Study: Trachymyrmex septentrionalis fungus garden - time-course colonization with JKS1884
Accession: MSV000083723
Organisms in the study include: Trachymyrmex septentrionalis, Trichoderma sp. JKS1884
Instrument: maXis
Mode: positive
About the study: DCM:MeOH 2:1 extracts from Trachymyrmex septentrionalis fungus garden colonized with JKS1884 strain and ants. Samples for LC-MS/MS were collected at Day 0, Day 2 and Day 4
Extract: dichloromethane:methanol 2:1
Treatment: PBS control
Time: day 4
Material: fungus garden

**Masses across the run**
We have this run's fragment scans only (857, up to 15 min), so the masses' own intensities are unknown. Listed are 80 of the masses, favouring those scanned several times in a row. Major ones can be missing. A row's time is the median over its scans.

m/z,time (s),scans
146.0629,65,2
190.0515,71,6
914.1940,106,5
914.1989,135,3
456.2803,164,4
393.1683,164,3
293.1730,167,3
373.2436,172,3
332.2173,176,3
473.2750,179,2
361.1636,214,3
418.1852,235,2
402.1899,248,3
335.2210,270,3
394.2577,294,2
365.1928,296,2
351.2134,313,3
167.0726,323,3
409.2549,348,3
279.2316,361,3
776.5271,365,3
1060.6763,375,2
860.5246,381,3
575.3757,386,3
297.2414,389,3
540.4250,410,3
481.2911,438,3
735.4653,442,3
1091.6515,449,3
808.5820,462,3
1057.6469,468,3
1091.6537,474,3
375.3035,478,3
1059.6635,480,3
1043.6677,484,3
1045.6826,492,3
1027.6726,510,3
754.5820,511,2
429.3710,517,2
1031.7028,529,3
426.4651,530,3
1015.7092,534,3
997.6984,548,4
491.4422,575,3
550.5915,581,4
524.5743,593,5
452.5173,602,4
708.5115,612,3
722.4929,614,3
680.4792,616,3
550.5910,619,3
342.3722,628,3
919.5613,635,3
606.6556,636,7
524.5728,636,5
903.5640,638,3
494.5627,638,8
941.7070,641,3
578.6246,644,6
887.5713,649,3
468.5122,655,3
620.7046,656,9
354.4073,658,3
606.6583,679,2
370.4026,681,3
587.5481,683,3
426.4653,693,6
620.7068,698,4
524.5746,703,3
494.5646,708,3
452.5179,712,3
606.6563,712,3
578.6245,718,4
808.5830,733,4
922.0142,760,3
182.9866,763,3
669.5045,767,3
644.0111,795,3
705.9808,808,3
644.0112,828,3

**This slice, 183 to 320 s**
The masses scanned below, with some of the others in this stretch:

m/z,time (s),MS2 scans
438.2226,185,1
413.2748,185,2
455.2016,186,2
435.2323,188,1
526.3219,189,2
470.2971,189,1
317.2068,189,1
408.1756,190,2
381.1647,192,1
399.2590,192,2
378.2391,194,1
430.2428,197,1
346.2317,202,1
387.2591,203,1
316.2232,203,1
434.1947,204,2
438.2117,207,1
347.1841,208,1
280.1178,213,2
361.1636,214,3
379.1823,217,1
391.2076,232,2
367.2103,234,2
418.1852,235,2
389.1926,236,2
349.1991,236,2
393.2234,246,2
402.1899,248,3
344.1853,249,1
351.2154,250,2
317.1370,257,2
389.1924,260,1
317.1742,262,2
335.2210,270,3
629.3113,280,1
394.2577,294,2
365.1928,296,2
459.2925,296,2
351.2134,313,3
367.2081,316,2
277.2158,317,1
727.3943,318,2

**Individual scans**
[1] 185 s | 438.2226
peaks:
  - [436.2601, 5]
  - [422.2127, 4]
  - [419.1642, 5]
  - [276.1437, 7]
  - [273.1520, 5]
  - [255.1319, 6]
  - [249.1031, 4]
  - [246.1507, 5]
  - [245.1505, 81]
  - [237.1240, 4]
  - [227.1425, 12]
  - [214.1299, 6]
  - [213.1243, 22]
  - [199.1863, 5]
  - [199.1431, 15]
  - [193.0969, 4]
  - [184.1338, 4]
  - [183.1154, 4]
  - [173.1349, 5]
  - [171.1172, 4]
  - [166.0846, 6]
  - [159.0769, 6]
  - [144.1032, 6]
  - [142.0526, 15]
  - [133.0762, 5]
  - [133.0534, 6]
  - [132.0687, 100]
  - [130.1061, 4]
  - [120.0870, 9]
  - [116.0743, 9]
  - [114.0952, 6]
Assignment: C21H32N3O7+; most likely C21H31N3O7 as [M+H]+. No structure assigned. (p = 0.81).
Peak assignments: 132.0687 C8H8N2+• | 133.0762 C8H9N2+ | 142.0526 C9H6N2+• | 144.1032 C7H14NO2+ | 159.0769 C6H11N2O3+ | 171.1172 C13H15+ | 184.1338 C10H18NO2+ | 193.0969 C10H13N2O2+ | 213.1243 C10H17N2O3+ | 227.1425 C14H17N3+• | 237.1240 C12H17N2O3+ | 245.1505 C11H21N2O4+ loss of C10H11NO3 | 246.1507 C15H20NO2+ loss of C6H12N2O5
Chance of each structure: CC(C)CC(NC(=O)C(N)CC(CO)C(=O)O)C(=O)NC(Cc1ccccc1)C(=O)O as [M+H]+ (in silico), p=0.08 | Pyloricidin C, CC(C)CC(N)C(=O)NC(CO)C(O)C(O)C(O)C(=O)NC(CC(=O)O)c1ccccc1 as [M+H-H2O]+, p=0.05 | CCC(C)C(NC(=O)C(CO)NC(=O)C(C)O)C(=O)NC(Cc1ccccc1)C(=O)O as [M+H]+ (in silico), p=0.03 | other, p=0.84

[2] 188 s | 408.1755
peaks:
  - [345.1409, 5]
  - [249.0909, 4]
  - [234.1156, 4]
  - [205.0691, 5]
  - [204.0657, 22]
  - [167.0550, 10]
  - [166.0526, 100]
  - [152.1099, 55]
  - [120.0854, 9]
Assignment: Ion formula probably C19H26N3O7+. (p = 0.60).
Peak assignments: 166.0526 C11H6N2+• | 204.0657 C11H10NO3+ | 249.0909 C17H13O2+

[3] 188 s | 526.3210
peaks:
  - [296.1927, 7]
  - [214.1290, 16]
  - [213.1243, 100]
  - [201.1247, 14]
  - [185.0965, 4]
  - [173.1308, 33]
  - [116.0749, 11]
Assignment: C25H44N5O7+; most likely C25H43N5O7 as [M+H]+. No structure assigned. (p = 0.81). Likely class: Polypeptides.
Peak assignments: 185.0965 C13H13O+ | 201.1247 C9H17N2O3+ | 213.1243 C10H17N2O3+ | 296.1927 C10H26N5O5+
Chance of each structure for C25H43N5O7 [M+H]+: CCC(C)C(NC(=O)C(CO)NC(=O)C(N)CC(C)C)C(=O)N1CCCC1C(=O)N1CCCC1C(=O)O, p=0.10 | other, p=0.90

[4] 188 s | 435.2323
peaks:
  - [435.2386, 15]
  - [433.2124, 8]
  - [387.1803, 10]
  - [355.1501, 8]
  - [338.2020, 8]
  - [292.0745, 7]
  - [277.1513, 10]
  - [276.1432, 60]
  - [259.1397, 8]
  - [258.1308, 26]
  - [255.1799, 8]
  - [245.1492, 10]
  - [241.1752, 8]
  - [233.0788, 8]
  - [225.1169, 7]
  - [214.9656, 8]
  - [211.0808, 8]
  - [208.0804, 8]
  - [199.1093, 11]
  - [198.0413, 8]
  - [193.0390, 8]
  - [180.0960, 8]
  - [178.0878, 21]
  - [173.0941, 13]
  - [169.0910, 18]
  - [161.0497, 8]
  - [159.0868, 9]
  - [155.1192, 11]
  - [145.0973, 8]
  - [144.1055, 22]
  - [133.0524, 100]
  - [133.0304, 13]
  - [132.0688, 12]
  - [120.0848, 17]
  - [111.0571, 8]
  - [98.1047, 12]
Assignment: Fragments with one fitting formula: 155.1192 C8H15N2O+, 145.0973 C6H13N2O2+.

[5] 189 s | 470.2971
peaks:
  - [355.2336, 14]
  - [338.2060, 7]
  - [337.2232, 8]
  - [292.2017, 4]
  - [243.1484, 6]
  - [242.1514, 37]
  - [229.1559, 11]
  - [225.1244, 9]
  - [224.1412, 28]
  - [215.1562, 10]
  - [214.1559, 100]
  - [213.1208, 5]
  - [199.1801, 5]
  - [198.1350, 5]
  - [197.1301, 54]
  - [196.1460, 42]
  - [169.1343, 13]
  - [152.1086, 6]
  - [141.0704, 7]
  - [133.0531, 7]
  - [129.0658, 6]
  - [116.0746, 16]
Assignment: Ion formula probably C22H40N5O6+. (p = 0.69).
Peak assignments: 129.0658 C5H9N2O2+ | 141.0704 C11H9+ | 152.1086 C9H14NO+ | 169.1343 C9H17N2O+ | 196.1460 C10H18N3O+ | 197.1301 C10H17N2O2+ | 213.1208 C5H17N4O5+ | 214.1559 C10H20N3O2+ | 215.1562 C14H19N2+ | 224.1412 C11H18N3O2+ | 225.1244 C11H17N2O3+ | 229.1559 C11H21N2O3+ | 242.1514 C11H20N3O3+ | 292.2017 C16H26N3O2+ loss of C6H14N2O4 | 338.2060 C12H28N5O6+ loss of C10H12 | 355.2336 C17H31N4O4+ loss of C5H9NO2
Chance of each structure for C22H39N5O6 [M+H]+: Gln-Leu-Leu-Pro, CC(C)CC(NC(=O)C(N)CCC(N)=O)C(=O)NC(CC(C)C)C(=O)N1CCCC1C(=O)O, p=0.17 | other, p=0.83

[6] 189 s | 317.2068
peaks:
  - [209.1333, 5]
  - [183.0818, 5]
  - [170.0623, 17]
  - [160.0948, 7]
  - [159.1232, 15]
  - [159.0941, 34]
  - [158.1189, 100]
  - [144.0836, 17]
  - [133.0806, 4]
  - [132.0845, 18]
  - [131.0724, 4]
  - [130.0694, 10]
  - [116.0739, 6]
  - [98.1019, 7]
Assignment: Composition C15H29N2O5+; not identified further. A better scan would help confirm this. Much of the strong signal is not assigned to this ion.

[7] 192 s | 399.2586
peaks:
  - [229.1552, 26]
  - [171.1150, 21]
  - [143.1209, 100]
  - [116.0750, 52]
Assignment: C19H35N4O5+; most likely C19H34N4O5 as [M+H]+. No structure assigned. Much of the strong signal is not assigned to this ion.

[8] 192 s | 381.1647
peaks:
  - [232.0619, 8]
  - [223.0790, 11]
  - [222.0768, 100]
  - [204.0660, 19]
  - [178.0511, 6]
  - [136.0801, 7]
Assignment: C18H25N2O7+; most likely C18H24N2O7 as [M+H]+. No structure assigned. (p = 0.78). Likely class: Carboxylic acids and derivatives.
Peak assignments: 178.0511 C9H8NO3+ | 204.0660 C11H10NO3+ loss of C7H15NO4 | 222.0768 C11H12NO4+ loss of C7H13NO3 | 232.0619 C12H10NO4+ loss of C6H15NO3

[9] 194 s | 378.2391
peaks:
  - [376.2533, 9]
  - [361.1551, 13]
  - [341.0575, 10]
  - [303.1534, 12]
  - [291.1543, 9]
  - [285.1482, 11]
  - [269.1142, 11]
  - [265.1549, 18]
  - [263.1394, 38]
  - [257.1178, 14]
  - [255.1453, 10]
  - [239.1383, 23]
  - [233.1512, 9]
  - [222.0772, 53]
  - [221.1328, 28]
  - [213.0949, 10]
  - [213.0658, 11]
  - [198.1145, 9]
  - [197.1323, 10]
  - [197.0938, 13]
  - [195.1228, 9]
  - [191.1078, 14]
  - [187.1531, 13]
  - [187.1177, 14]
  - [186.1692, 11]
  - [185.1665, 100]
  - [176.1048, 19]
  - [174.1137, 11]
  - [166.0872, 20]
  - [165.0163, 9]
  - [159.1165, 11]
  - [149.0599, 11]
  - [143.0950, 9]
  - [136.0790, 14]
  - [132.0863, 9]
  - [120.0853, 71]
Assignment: C20H32N3O4+; most likely C20H31N3O4 as [M+H]+. No structure assigned. A better scan would help confirm this. (p = 0.76).
Peak assignments: 149.0599 C9H9O2+ | 166.0872 C9H12NO2+ | 174.1137 C8H16NO3+ | 176.1048 C6H14N3O3+ | 185.1665 C10H21N2O+ loss of C10H11NO3 | 191.1078 C12H15O2+ loss of C8H17N3O2 | 197.0938 C9H13N2O3+ loss of C11H19NO | 197.1323 C15H17+ loss of C5H15N3O4 | 198.1145 C10H16NO3+ loss of C10H16N2O | 221.1328 C17H17+ | 222.0772 C11H12NO4+ loss of C9H20N2 | 233.1512 C10H21N2O4+ loss of C10H11N | 263.1394 C14H19N2O3+ loss of C6H13NO | 265.1549 C14H21N2O3+ loss of C6H11NO | 285.1482 C18H21O3+
Chance of each structure for C20H31N3O4 [M+H]+: Val-Leu-Phe, CC(C)CC(NC(=O)C(N)C(C)C)C(=O)NC(Cc1ccccc1)C(=O)O, p=0.11 | Val-Ile-Phe, CCC(C)C(NC(=O)C(N)C(C)C)C(=O)NC(Cc1ccccc1)C(=O)O, p=0.11 | Ile-Val-Phe, CCC(C)C(N)C(=O)NC(C(=O)NC(Cc1ccccc1)C(=O)O)C(C)C, p=0.09 | Leu-Val-Phe, CC(C)CC(N)C(=O)NC(C(=O)NC(Cc1ccccc1)C(=O)O)C(C)C, p=0.09 | other, p=0.60

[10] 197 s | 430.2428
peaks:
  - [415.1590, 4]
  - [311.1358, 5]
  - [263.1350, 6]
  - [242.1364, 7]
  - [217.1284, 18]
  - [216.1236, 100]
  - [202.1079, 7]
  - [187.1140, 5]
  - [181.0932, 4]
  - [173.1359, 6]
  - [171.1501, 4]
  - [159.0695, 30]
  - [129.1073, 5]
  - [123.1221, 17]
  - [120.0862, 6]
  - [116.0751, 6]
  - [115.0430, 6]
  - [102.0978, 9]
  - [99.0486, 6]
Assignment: Ion formula probably C21H36NO8+. (p = 0.58).
Peak assignments: 159.0695 C10H9NO+• | 202.1079 C9H16NO4+ | 216.1236 C10H18NO4+

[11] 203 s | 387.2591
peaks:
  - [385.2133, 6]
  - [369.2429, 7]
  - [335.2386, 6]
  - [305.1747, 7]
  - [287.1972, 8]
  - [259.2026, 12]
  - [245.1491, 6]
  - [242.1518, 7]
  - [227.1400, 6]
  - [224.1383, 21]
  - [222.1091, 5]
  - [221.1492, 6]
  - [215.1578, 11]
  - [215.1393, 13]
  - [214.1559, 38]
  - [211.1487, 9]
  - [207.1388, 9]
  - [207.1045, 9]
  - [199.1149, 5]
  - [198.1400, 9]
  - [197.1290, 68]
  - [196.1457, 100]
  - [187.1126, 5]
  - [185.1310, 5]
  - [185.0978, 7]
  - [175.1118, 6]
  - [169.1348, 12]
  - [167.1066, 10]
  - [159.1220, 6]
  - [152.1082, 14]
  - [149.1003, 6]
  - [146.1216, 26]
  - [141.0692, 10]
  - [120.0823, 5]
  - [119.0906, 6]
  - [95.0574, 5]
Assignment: Ion formula probably C18H35N4O5+. A better scan would help confirm this. (p = 0.77).
Peak assignments: 120.0823 C8H10N+ | 152.1082 C9H14NO+ | 167.1066 C10H15O2+ | 169.1348 C9H17N2O+ | 175.1118 C12H15O+ | 185.0978 C13H13O+ | 187.1126 C13H15O+ | 196.1457 C10H18N3O+ loss of C8H17NO4 | 197.1290 C10H17N2O2+ loss of C8H18N2O3 | 207.1388 C13H19O2+ loss of C5H16N4O3 | 211.1487 C16H19+ | 214.1559 C10H20N3O2+ loss of C8H15NO3 | 215.1393 C10H19N2O3+ loss of C8H16N2O2 | 221.1492 C9H21N2O4+ loss of C9H14N2O | 222.1091 C7H16N3O5+ loss of C11H19N | 227.1400 C11H19N2O3+ loss of C7H16N2O2 | 242.1518 C11H20N3O3+ loss of C7H15NO2 | 259.2026 C13H27N2O3+ loss of C5H8N2O2 | 287.1972 C14H27N2O4+ loss of C4H8N2O

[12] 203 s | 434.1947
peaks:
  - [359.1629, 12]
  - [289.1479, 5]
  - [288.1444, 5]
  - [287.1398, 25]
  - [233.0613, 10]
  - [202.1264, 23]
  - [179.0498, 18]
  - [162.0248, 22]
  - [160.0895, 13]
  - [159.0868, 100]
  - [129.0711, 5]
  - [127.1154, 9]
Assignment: C18H32N3O7S+; most likely C18H31N3O7S as [M+H]+. No structure assigned.

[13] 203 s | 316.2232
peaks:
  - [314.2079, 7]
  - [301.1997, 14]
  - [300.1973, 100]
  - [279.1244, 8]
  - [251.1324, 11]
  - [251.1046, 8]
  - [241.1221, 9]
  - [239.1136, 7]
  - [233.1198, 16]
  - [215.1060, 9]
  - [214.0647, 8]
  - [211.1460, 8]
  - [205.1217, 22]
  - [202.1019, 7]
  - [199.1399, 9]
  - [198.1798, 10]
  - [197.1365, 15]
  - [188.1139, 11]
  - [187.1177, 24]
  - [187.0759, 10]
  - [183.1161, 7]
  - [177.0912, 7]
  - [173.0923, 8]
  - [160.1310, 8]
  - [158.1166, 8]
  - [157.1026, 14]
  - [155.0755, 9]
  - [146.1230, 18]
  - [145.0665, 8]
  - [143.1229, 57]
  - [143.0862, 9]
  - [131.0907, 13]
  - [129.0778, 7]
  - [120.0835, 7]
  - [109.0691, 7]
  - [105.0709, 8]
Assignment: Ion formula probably C15H30N3O4+. The call may need more than this one scan. Much of the strong signal is not assigned to this ion.

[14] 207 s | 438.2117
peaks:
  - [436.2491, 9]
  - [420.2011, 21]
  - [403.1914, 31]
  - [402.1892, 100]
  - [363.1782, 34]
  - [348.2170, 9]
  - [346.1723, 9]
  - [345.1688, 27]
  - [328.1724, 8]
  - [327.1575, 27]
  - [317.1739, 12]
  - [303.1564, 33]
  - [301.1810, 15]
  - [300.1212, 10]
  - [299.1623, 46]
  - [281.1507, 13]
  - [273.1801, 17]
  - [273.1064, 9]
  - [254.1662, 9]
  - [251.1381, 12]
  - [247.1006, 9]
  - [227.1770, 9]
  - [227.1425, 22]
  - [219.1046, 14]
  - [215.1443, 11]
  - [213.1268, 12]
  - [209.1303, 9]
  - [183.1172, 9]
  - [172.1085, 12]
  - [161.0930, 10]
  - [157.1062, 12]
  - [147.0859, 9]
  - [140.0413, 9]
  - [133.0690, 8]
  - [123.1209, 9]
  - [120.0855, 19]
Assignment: Ion formula probably C22H32NO8+. A better scan would help confirm this.

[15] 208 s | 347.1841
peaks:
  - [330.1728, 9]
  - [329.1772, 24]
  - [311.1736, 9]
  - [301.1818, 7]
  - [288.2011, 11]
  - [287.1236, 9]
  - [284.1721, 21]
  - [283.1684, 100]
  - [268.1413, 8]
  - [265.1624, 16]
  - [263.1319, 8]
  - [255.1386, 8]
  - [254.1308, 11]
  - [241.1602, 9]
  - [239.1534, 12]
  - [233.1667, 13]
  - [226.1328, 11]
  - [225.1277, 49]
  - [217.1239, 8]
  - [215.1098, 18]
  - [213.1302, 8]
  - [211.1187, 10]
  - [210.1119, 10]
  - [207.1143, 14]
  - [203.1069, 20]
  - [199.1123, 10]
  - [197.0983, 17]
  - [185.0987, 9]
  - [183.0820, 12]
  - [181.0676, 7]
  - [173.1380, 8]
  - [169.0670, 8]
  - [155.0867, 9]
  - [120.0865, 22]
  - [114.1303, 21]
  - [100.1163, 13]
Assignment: C20H27O5+; most likely C20H26O5 as [M+H]+. No structure assigned.

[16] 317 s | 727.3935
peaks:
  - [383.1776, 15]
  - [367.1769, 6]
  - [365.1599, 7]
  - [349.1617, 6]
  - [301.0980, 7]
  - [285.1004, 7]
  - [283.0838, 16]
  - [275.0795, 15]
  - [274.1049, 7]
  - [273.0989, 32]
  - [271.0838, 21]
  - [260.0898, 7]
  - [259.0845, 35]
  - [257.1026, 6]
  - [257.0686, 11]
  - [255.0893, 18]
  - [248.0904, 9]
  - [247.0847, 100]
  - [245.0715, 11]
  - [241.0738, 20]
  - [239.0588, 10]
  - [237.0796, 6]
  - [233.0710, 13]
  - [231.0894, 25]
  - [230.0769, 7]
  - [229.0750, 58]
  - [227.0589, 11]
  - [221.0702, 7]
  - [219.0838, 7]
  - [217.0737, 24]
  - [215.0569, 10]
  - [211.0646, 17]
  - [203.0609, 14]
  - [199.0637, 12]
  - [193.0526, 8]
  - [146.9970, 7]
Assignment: Formula candidates: C44H59N2O3S2+, score 0.13.

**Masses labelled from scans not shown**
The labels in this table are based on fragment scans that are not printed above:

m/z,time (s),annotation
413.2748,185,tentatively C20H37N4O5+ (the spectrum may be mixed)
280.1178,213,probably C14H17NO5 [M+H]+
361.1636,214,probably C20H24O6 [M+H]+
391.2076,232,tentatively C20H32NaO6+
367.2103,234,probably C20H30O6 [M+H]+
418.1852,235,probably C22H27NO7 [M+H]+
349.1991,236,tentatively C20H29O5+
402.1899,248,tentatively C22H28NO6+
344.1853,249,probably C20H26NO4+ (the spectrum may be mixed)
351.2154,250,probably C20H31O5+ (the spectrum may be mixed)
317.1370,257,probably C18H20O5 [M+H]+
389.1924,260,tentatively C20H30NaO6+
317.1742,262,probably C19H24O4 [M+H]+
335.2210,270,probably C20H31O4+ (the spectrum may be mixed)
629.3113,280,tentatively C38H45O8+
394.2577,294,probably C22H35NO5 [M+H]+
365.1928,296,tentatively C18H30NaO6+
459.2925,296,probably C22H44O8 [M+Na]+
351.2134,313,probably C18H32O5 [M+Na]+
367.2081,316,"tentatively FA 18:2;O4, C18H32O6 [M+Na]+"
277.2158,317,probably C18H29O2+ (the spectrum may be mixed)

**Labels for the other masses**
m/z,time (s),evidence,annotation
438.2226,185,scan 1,probably C21H31N3O7 [M+H]+
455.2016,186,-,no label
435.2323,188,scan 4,no label
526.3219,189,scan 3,probably C25H43N5O7 [M+H]+
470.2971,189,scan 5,tentatively C22H40N5O6+
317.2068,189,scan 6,probably C15H29N2O5+ (the spectrum may be mixed)
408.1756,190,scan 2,tentatively C19H26N3O7+
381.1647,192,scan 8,probably C18H24N2O7 [M+H]+
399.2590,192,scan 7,probably C19H34N4O5 [M+H]+ (the spectrum may be mixed)
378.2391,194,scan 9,probably C20H31N3O4 [M+H]+
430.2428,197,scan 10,tentatively C21H36NO8+
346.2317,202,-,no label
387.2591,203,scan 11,tentatively C18H35N4O5+
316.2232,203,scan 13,tentatively C15H30N3O4+ (the spectrum may be mixed)
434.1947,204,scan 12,probably C18H31N3O7S [M+H]+
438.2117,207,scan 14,tentatively C22H32NO8+
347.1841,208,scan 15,probably C20H26O5 [M+H]+
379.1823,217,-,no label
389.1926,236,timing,probably [M+Na]+ of the molecule that gives 367.2103 (C20H30O6)
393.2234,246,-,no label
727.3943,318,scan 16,no label

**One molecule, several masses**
- At 234 s, 2 masses probably come from one molecule, C20H30O6: 367.2103 [M+H]+ and 389.1926 [M+Na]+.